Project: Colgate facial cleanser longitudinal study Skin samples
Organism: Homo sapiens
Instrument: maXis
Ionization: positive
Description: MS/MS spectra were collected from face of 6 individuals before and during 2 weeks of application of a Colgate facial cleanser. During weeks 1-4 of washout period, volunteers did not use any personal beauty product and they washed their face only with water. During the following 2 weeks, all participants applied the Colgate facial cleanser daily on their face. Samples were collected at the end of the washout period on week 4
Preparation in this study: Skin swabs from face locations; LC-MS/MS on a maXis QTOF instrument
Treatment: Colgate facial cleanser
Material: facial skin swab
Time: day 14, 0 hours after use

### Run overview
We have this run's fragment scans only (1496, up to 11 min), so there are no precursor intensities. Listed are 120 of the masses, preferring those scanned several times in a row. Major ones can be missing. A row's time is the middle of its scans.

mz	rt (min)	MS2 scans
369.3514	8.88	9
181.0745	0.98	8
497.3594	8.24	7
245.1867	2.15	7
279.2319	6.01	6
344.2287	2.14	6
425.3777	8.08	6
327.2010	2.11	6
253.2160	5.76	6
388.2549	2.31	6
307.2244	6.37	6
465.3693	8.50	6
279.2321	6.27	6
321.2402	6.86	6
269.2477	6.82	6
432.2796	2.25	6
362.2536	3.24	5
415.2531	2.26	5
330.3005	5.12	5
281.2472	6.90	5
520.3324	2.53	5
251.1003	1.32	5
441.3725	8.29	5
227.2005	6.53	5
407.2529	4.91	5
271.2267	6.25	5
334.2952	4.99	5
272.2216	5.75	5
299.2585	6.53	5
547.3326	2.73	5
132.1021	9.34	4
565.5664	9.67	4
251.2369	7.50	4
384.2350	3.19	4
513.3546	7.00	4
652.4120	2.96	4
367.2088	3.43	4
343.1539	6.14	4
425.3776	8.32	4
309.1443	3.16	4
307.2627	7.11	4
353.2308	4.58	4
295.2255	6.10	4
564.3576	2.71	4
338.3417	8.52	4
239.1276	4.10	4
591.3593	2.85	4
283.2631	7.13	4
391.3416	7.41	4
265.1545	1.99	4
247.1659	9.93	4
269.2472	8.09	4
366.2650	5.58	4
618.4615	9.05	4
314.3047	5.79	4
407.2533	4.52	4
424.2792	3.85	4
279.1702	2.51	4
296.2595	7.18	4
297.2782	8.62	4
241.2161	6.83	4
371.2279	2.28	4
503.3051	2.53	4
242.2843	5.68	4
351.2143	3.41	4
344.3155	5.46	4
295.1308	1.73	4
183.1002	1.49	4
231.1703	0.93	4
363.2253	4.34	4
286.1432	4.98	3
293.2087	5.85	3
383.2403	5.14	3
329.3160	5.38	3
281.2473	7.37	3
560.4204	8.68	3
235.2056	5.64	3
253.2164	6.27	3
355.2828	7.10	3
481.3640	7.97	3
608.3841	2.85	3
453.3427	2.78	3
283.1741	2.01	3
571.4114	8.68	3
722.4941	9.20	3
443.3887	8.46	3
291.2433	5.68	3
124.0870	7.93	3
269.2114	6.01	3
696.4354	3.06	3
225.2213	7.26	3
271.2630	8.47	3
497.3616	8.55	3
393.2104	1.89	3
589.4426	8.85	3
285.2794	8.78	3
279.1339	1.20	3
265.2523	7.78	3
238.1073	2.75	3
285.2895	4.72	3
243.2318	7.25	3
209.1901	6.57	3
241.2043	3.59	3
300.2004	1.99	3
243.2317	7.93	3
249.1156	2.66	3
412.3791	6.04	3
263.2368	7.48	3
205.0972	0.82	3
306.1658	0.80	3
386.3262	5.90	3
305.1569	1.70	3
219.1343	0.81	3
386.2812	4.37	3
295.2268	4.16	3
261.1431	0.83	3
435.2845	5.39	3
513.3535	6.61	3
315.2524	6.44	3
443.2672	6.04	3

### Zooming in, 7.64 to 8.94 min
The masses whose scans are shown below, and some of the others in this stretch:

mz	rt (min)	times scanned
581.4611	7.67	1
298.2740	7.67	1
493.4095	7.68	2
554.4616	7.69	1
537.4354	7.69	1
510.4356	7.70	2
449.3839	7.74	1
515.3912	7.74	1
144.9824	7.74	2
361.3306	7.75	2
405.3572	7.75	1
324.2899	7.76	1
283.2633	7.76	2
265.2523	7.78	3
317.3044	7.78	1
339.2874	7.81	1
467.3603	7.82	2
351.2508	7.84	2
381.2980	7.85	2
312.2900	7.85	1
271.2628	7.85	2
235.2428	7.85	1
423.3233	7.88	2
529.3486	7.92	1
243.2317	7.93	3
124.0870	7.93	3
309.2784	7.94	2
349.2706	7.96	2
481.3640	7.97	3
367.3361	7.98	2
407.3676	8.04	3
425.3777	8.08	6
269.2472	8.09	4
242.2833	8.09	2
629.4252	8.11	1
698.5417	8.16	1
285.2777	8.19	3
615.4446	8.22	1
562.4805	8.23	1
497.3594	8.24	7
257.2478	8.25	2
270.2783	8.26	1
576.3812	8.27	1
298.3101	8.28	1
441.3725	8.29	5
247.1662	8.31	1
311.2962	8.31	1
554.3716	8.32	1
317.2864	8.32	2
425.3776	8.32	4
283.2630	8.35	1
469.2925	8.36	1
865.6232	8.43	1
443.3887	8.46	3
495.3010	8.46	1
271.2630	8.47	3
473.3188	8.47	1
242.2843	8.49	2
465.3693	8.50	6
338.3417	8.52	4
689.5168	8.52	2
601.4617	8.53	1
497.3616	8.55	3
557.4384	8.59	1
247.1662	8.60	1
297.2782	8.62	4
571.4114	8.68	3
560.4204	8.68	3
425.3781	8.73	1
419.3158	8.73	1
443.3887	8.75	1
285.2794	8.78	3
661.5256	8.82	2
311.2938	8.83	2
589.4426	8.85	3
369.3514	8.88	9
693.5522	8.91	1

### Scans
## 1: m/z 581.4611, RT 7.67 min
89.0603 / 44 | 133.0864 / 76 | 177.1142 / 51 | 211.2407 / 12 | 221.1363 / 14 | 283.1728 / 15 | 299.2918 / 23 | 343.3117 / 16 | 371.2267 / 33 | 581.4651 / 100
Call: Likely formula C31H64O9 ([M+H]+, ion C31H65O9+). Class: Organooxygen compounds.
Possible structures for C31H64O9 [M+H]+ (probability): CCCCCCCCCCCCCCCOCCOCCOCCOCCOCCOCCOCCOCCO: 28% | something else: 72%
Assigned peaks: m/z 211.2407 C15H31+ | m/z 283.1728 C12H27O7+ | m/z 299.2918 C19H39O2+ | m/z 371.2267 C16H35O9+ | m/z 581.4651 C31H65O9+ precursor

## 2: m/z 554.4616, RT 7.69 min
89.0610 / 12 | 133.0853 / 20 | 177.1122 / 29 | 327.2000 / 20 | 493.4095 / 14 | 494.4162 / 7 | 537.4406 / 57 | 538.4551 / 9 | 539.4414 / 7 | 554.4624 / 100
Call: Tentative composition C29H64NO8+.

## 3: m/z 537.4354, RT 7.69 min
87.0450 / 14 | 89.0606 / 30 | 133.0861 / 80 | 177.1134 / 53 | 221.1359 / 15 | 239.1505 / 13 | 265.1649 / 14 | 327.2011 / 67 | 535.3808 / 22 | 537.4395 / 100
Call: Tentative composition C29H61O8+.

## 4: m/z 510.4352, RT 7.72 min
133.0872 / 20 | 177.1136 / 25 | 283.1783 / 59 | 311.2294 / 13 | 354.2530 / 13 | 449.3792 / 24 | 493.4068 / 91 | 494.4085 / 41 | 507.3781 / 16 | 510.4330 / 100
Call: Tentative composition C27H60NO7+.
Assigned peaks: m/z 449.3792 C25H53O6+ (C2H7NO lost) | m/z 493.4068 C27H57O7+ (NH3 lost) | m/z 510.4330 C27H60NO7+ precursor

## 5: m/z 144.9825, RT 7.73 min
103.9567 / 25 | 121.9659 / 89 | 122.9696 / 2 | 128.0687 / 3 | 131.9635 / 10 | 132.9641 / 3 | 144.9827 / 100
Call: Tentative composition C5H2N2NaS+. A better scan would help confirm this. Some main peaks are unassigned, so the spectrum may be mixed.

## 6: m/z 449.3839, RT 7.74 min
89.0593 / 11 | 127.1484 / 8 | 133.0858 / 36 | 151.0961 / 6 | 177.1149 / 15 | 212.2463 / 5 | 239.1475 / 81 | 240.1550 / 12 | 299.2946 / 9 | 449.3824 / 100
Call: Tentatively CCCCCCCCCCCCCCCOCCOCCOCCOCCOCCO or a related isomer (C25H52O6, [M+H]+). Class: Organooxygen compounds.
Assigned peaks: m/z 127.1484 C9H19+ | m/z 151.0961 C6H15O4+ | m/z 239.1475 C10H23O6+ | m/z 299.2946 C19H39O2+ | m/z 449.3824 C25H53O6+ precursor

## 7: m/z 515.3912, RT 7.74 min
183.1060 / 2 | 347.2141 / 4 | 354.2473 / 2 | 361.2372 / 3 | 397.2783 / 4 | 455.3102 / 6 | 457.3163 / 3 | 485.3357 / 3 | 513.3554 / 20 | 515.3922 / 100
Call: Tentative composition C27H56NaO7+. Another ion of the same compound would help confirm this.

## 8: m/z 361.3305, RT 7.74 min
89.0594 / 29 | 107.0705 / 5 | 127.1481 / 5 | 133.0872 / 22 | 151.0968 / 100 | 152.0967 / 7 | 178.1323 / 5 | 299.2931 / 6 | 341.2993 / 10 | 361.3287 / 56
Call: Tentatively 2-[2-(2-pentadecoxyethoxy)ethoxy]ethanol, CCCCCCCCCCCCCCCOCCOCCOCCO or a related isomer (C21H44O4, [M+H]+). A better scan would help confirm this.
Assigned peaks: m/z 107.0705 C4H11O3+ | m/z 127.1481 C9H19+ | m/z 151.0968 C6H15O4+ | m/z 299.2931 C19H39O2+ (C2H6O2 lost) | m/z 361.3287 C21H45O4+ precursor

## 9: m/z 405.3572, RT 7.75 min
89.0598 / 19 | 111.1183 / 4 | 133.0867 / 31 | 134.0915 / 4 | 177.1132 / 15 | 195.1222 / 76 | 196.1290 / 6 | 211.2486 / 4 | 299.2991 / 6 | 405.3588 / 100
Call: Tentatively 2-[2-[2-(2-pentadecoxyethoxy)ethoxy]ethoxy]ethanol, CCCCCCCCCCCCCCCOCCOCCOCCOCCO or a related isomer (C23H48O5, [M+H]+). Class: Organooxygen compounds.
Assigned peaks: m/z 195.1222 C8H19O5+ | m/z 405.3588 C23H49O5+ precursor

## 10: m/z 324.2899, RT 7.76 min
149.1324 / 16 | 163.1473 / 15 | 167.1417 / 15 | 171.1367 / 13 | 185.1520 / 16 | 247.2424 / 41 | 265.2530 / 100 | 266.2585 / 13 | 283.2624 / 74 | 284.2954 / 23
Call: Tentative composition C20H38NO2+.
Assigned peaks: m/z 149.1324 C11H17+ | m/z 163.1473 C12H19+ | m/z 167.1417 C11H19O+ | m/z 171.1367 C10H19O2+ | m/z 185.1520 C11H21O2+ | m/z 247.2424 C18H31+ (C2H7NO2 lost) | m/z 265.2530 C18H33O+ (C2H5NO lost) | m/z 283.2624 C18H35O2+ (C2H3N lost)

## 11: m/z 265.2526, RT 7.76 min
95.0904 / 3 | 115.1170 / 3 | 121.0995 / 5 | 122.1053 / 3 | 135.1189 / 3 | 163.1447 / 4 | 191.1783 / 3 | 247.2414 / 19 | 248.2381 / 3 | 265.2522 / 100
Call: Likely formula C18H32O ([M+H]+, ion C18H33O+).

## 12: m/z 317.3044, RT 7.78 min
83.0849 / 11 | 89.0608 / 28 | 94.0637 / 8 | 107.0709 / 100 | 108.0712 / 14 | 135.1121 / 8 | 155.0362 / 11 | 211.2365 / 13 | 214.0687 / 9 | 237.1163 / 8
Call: Tentative composition C19H41O3+. A better scan would help confirm this.
Possible structures for C19H40O3 [M+H]+ (probability): 2-methoxy-3-pentadecoxypropan-1-ol, CCCCCCCCCCCCCCCOCC(CO)OC: 9% | 2-(2-pentadecoxyethoxy)ethanol, CCCCCCCCCCCCCCCOCCOCCO: 5% | something else: 86%
Assigned peaks: m/z 83.0849 C6H11+ | m/z 107.0709 C4H11O3+

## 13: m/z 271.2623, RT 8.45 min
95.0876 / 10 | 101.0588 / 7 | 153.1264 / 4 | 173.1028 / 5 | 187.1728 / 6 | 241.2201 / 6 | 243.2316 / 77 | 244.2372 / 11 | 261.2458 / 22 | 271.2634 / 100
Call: A weak lead: FA 15:0 ethyl ester, C17H34O2, [M+H]+. A better scan would help confirm this.
Assigned peaks: m/z 101.0588 C5H9O2+ | m/z 243.2316 C15H31O2+ (C2H4 lost) | m/z 271.2634 C17H35O2+ precursor

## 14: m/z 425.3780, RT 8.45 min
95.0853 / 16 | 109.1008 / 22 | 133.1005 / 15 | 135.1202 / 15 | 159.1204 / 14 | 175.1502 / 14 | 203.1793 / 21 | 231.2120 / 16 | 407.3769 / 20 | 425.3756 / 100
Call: Tentative composition C30H49O+.

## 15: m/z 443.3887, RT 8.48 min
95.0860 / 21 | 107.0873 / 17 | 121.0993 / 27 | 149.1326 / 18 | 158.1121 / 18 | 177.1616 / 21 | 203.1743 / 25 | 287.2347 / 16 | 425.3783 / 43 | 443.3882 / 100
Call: Ion formula C30H51O2+; adduct and structure open. Some main peaks are unassigned, so the spectrum may be mixed.

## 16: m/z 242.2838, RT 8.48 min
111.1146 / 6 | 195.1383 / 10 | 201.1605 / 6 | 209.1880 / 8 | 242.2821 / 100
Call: Ion formula C16H36N+; adduct and structure open.

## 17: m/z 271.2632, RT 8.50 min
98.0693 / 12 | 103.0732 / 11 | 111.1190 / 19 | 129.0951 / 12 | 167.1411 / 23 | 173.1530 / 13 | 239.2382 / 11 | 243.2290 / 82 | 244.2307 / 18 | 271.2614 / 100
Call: Likely formula C17H34O2 ([M+H]+, ion C17H35O2+). Some main peaks are unassigned, so the spectrum may be mixed.

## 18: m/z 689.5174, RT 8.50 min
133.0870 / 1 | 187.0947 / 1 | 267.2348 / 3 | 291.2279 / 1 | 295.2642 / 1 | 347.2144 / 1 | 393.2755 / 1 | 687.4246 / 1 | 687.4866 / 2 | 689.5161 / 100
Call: Tentative composition C36H74NaO10+. Another ion of the same compound would help confirm this.

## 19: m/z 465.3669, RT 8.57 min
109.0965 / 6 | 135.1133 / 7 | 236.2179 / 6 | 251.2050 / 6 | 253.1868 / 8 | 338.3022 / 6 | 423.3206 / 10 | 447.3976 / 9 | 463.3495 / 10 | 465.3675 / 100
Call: Ion formula C30H50NaO2+; adduct and structure open. Another ion of the same compound would help confirm this.

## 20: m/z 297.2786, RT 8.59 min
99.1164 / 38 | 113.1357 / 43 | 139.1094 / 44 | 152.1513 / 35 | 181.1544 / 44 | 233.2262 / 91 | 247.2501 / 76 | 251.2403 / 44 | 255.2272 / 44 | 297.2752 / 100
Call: Fragments with one fitting formula: 99.1164 C7H15+. No formula scored well. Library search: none.

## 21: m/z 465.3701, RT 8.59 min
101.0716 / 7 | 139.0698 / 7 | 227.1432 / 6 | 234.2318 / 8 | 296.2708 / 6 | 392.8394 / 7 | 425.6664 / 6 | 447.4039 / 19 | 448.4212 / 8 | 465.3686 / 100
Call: Ion formula C30H50NaO2+; adduct and structure open. Another ion of the same compound would help confirm this.

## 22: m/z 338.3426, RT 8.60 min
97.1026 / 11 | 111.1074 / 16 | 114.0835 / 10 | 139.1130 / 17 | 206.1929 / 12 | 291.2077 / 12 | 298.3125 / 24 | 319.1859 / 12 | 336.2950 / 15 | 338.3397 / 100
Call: Tentative composition C22H44NO+. A better scan would help confirm this.

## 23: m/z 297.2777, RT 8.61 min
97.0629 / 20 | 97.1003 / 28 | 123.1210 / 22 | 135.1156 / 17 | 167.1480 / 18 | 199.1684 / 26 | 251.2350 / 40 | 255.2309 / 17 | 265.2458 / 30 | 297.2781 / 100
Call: Tentative composition C19H37O2+.

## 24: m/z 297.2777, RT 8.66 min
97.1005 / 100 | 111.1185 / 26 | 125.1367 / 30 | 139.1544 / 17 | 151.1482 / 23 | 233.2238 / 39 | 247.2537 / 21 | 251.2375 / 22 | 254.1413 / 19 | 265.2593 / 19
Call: Probably FA 17:1 ethyl ester, C19H36O2, as [M+H]+. Some main peaks are unassigned, so the spectrum may be mixed.

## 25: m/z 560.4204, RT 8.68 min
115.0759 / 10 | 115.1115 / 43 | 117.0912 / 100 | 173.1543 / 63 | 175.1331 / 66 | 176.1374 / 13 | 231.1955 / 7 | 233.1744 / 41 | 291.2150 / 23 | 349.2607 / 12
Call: Fragments with one fitting formula: 173.1543 C10H21O2+, 115.0759 C6H11O2+. No formula scored well. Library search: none.

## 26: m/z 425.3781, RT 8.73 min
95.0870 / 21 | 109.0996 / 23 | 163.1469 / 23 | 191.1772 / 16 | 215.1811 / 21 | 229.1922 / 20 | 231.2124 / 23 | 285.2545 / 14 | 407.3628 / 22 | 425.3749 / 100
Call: Tentative composition C30H49O+. A better scan would help confirm this.

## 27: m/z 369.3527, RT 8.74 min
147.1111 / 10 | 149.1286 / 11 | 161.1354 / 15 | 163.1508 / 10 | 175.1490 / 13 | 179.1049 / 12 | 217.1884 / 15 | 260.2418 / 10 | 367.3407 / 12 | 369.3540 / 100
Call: Tentative composition C27H45+. A better scan would help confirm this.

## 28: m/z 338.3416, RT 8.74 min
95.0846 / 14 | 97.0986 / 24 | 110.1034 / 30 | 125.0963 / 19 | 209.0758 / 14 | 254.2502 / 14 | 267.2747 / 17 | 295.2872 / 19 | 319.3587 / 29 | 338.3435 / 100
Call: Ion formula C22H44NO+; adduct and structure open. A better scan would help confirm this.

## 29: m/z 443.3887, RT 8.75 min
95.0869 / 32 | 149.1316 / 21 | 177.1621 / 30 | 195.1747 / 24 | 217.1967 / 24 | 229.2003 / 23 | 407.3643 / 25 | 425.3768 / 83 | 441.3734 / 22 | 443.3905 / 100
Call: Ion formula C30H51O2+; adduct and structure open.

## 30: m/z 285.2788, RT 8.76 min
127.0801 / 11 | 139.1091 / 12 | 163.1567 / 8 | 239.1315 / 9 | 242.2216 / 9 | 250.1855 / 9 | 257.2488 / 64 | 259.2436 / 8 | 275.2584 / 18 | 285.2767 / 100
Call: [M+H]+ of C18H36O2: ethyl hexadecanoate, CCCCCCCCCCCCCCCC(=O)OCC, or an isomer much like it.

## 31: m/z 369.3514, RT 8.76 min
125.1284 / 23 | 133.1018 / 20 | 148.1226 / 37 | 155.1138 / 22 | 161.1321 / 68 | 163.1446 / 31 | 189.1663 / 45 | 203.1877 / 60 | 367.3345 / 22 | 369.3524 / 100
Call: Tentative composition C27H45+. A better scan would help confirm this. Some main peaks are unassigned, so the spectrum may be mixed.

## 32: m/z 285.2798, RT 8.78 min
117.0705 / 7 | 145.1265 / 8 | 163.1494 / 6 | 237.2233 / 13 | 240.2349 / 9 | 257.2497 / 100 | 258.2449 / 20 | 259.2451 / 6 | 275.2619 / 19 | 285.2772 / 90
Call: Ion formula C18H37O2+; adduct and structure open. A better scan would help confirm this.

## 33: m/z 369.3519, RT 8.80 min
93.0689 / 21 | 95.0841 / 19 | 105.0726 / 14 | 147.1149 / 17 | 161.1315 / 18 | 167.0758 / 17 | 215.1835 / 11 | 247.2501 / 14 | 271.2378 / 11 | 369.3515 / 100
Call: Tentative composition C27H45+. A better scan would help confirm this.

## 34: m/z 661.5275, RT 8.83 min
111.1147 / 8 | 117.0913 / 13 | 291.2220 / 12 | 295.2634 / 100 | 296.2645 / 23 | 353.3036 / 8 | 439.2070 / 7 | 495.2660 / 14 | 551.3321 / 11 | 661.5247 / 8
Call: Tentative composition C36H74N2O6P+. The call may need more than this one scan.
Assigned peaks: m/z 117.0913 C6H13O2+ | m/z 295.2634 C19H35O2+ | m/z 353.3036 C22H41O3+ | m/z 661.5247 C36H74N2O6P+ precursor

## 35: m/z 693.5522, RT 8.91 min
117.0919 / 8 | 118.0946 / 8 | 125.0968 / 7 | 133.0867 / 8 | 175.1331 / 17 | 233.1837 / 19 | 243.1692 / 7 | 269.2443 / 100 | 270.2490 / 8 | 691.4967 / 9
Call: Fragments with one fitting formula: 125.0968 C8H13O+, 117.0919 C6H13O2+. No formula scored well. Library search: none.

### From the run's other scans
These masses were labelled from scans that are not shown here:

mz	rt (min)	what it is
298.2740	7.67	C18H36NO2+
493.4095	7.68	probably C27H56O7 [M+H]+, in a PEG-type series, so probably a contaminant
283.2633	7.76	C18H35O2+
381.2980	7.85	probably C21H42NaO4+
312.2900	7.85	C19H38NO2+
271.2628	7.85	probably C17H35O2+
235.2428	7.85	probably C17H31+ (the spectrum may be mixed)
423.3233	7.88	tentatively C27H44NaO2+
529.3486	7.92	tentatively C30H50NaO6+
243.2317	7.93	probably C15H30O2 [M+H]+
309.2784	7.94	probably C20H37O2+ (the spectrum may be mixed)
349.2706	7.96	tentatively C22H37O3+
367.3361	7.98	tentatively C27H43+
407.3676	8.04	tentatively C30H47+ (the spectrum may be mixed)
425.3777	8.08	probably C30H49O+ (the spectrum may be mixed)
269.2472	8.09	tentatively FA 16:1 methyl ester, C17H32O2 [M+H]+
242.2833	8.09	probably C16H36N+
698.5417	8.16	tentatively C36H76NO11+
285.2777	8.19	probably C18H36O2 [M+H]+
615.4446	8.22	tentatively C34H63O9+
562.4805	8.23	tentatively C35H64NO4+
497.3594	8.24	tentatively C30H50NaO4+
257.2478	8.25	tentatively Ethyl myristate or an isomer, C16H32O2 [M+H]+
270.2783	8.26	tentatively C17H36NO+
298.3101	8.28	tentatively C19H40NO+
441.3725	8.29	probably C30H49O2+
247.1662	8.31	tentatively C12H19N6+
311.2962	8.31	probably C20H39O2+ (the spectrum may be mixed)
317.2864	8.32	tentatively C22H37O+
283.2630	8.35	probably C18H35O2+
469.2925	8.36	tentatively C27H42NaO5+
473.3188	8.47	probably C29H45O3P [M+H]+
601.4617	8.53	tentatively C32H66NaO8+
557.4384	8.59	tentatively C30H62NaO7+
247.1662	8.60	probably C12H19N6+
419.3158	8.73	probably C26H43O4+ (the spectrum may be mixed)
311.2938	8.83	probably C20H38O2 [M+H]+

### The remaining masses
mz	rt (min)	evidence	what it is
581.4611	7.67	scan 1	probably C31H64O9 [M+H]+, in a PEG-type series, so probably a contaminant
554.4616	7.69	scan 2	tentatively C29H64NO8+
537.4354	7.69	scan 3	tentatively C29H61O8+, in a PEG-type series, so probably a contaminant
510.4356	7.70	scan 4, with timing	probably [M+NH4]+ of the molecule that gives 493.4095 (C27H56O7), in a PEG-type series, so probably a contaminant
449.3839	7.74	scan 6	tentatively CCCCCCCCCCCCCCCOCCOCCOCCOCCOCCO or an isomer, C25H52O6 [M+H]+, usually a lab contaminant
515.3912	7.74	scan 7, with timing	probably [M+Na]+ of the molecule that gives 493.4095 (C27H56O7), in a PEG-type series, so probably a contaminant
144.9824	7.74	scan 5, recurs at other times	tentatively C5H2N2NaS+ (the spectrum may be mixed) (perhaps background, or a peak's tail)
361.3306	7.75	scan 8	tentatively 2-[2-(2-pentadecoxyethoxy)ethoxy]ethanol or an isomer, C21H44O4 [M+H]+, usually a lab contaminant
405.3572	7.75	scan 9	tentatively 2-[2-[2-(2-pentadecoxyethoxy)ethoxy]ethoxy]ethanol or an isomer, C23H48O5 [M+H]+, usually a lab contaminant
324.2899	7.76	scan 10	tentatively C20H38NO2+
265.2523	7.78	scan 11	probably C18H32O [M+H]+
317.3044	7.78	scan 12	tentatively C19H41O3+, in a PEG-type series, so probably a contaminant
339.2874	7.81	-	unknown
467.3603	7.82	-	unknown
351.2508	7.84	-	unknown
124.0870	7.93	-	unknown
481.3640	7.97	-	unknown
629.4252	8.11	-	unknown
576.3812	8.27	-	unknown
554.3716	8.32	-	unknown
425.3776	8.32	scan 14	tentatively C30H49O+
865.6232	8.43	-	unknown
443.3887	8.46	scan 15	probably C30H51O2+ (the spectrum may be mixed)
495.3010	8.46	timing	probably [M+Na]+ of the molecule that gives 473.3188 (C29H45O3P)
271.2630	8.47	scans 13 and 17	tentatively FA 15:0 ethyl ester, C17H34O2 [M+H]+
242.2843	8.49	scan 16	probably C16H36N+
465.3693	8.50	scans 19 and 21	probably C30H50NaO2+
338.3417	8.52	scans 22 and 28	tentatively C22H44NO+
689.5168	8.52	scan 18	tentatively C36H74NaO10+
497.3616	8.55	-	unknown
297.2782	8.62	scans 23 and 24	likely FA 17:1 ethyl ester, C19H36O2 [M+H]+ (the spectrum may be mixed)
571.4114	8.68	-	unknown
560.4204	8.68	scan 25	unknown
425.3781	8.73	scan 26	tentatively C30H49O+
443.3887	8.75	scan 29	probably C30H51O2+
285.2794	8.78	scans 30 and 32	likely ethyl hexadecanoate or an isomer, C18H36O2 [M+H]+
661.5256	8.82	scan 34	tentatively C36H74N2O6P+
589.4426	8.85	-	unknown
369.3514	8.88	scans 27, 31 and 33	tentatively C27H45+
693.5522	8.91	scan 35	unknown

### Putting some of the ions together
- At 7.68 min, 3 masses probably come from one molecule, C27H56O7, in a PEG-type series, so probably a contaminant: 493.4095 [M+H]+, 515.3912 [M+Na]+ and 510.4356 [M+NH4]+.
- At 8.47 min, 2 masses probably come from one molecule, C29H45O3P: 473.3188 [M+H]+ and 495.3010 [M+Na]+.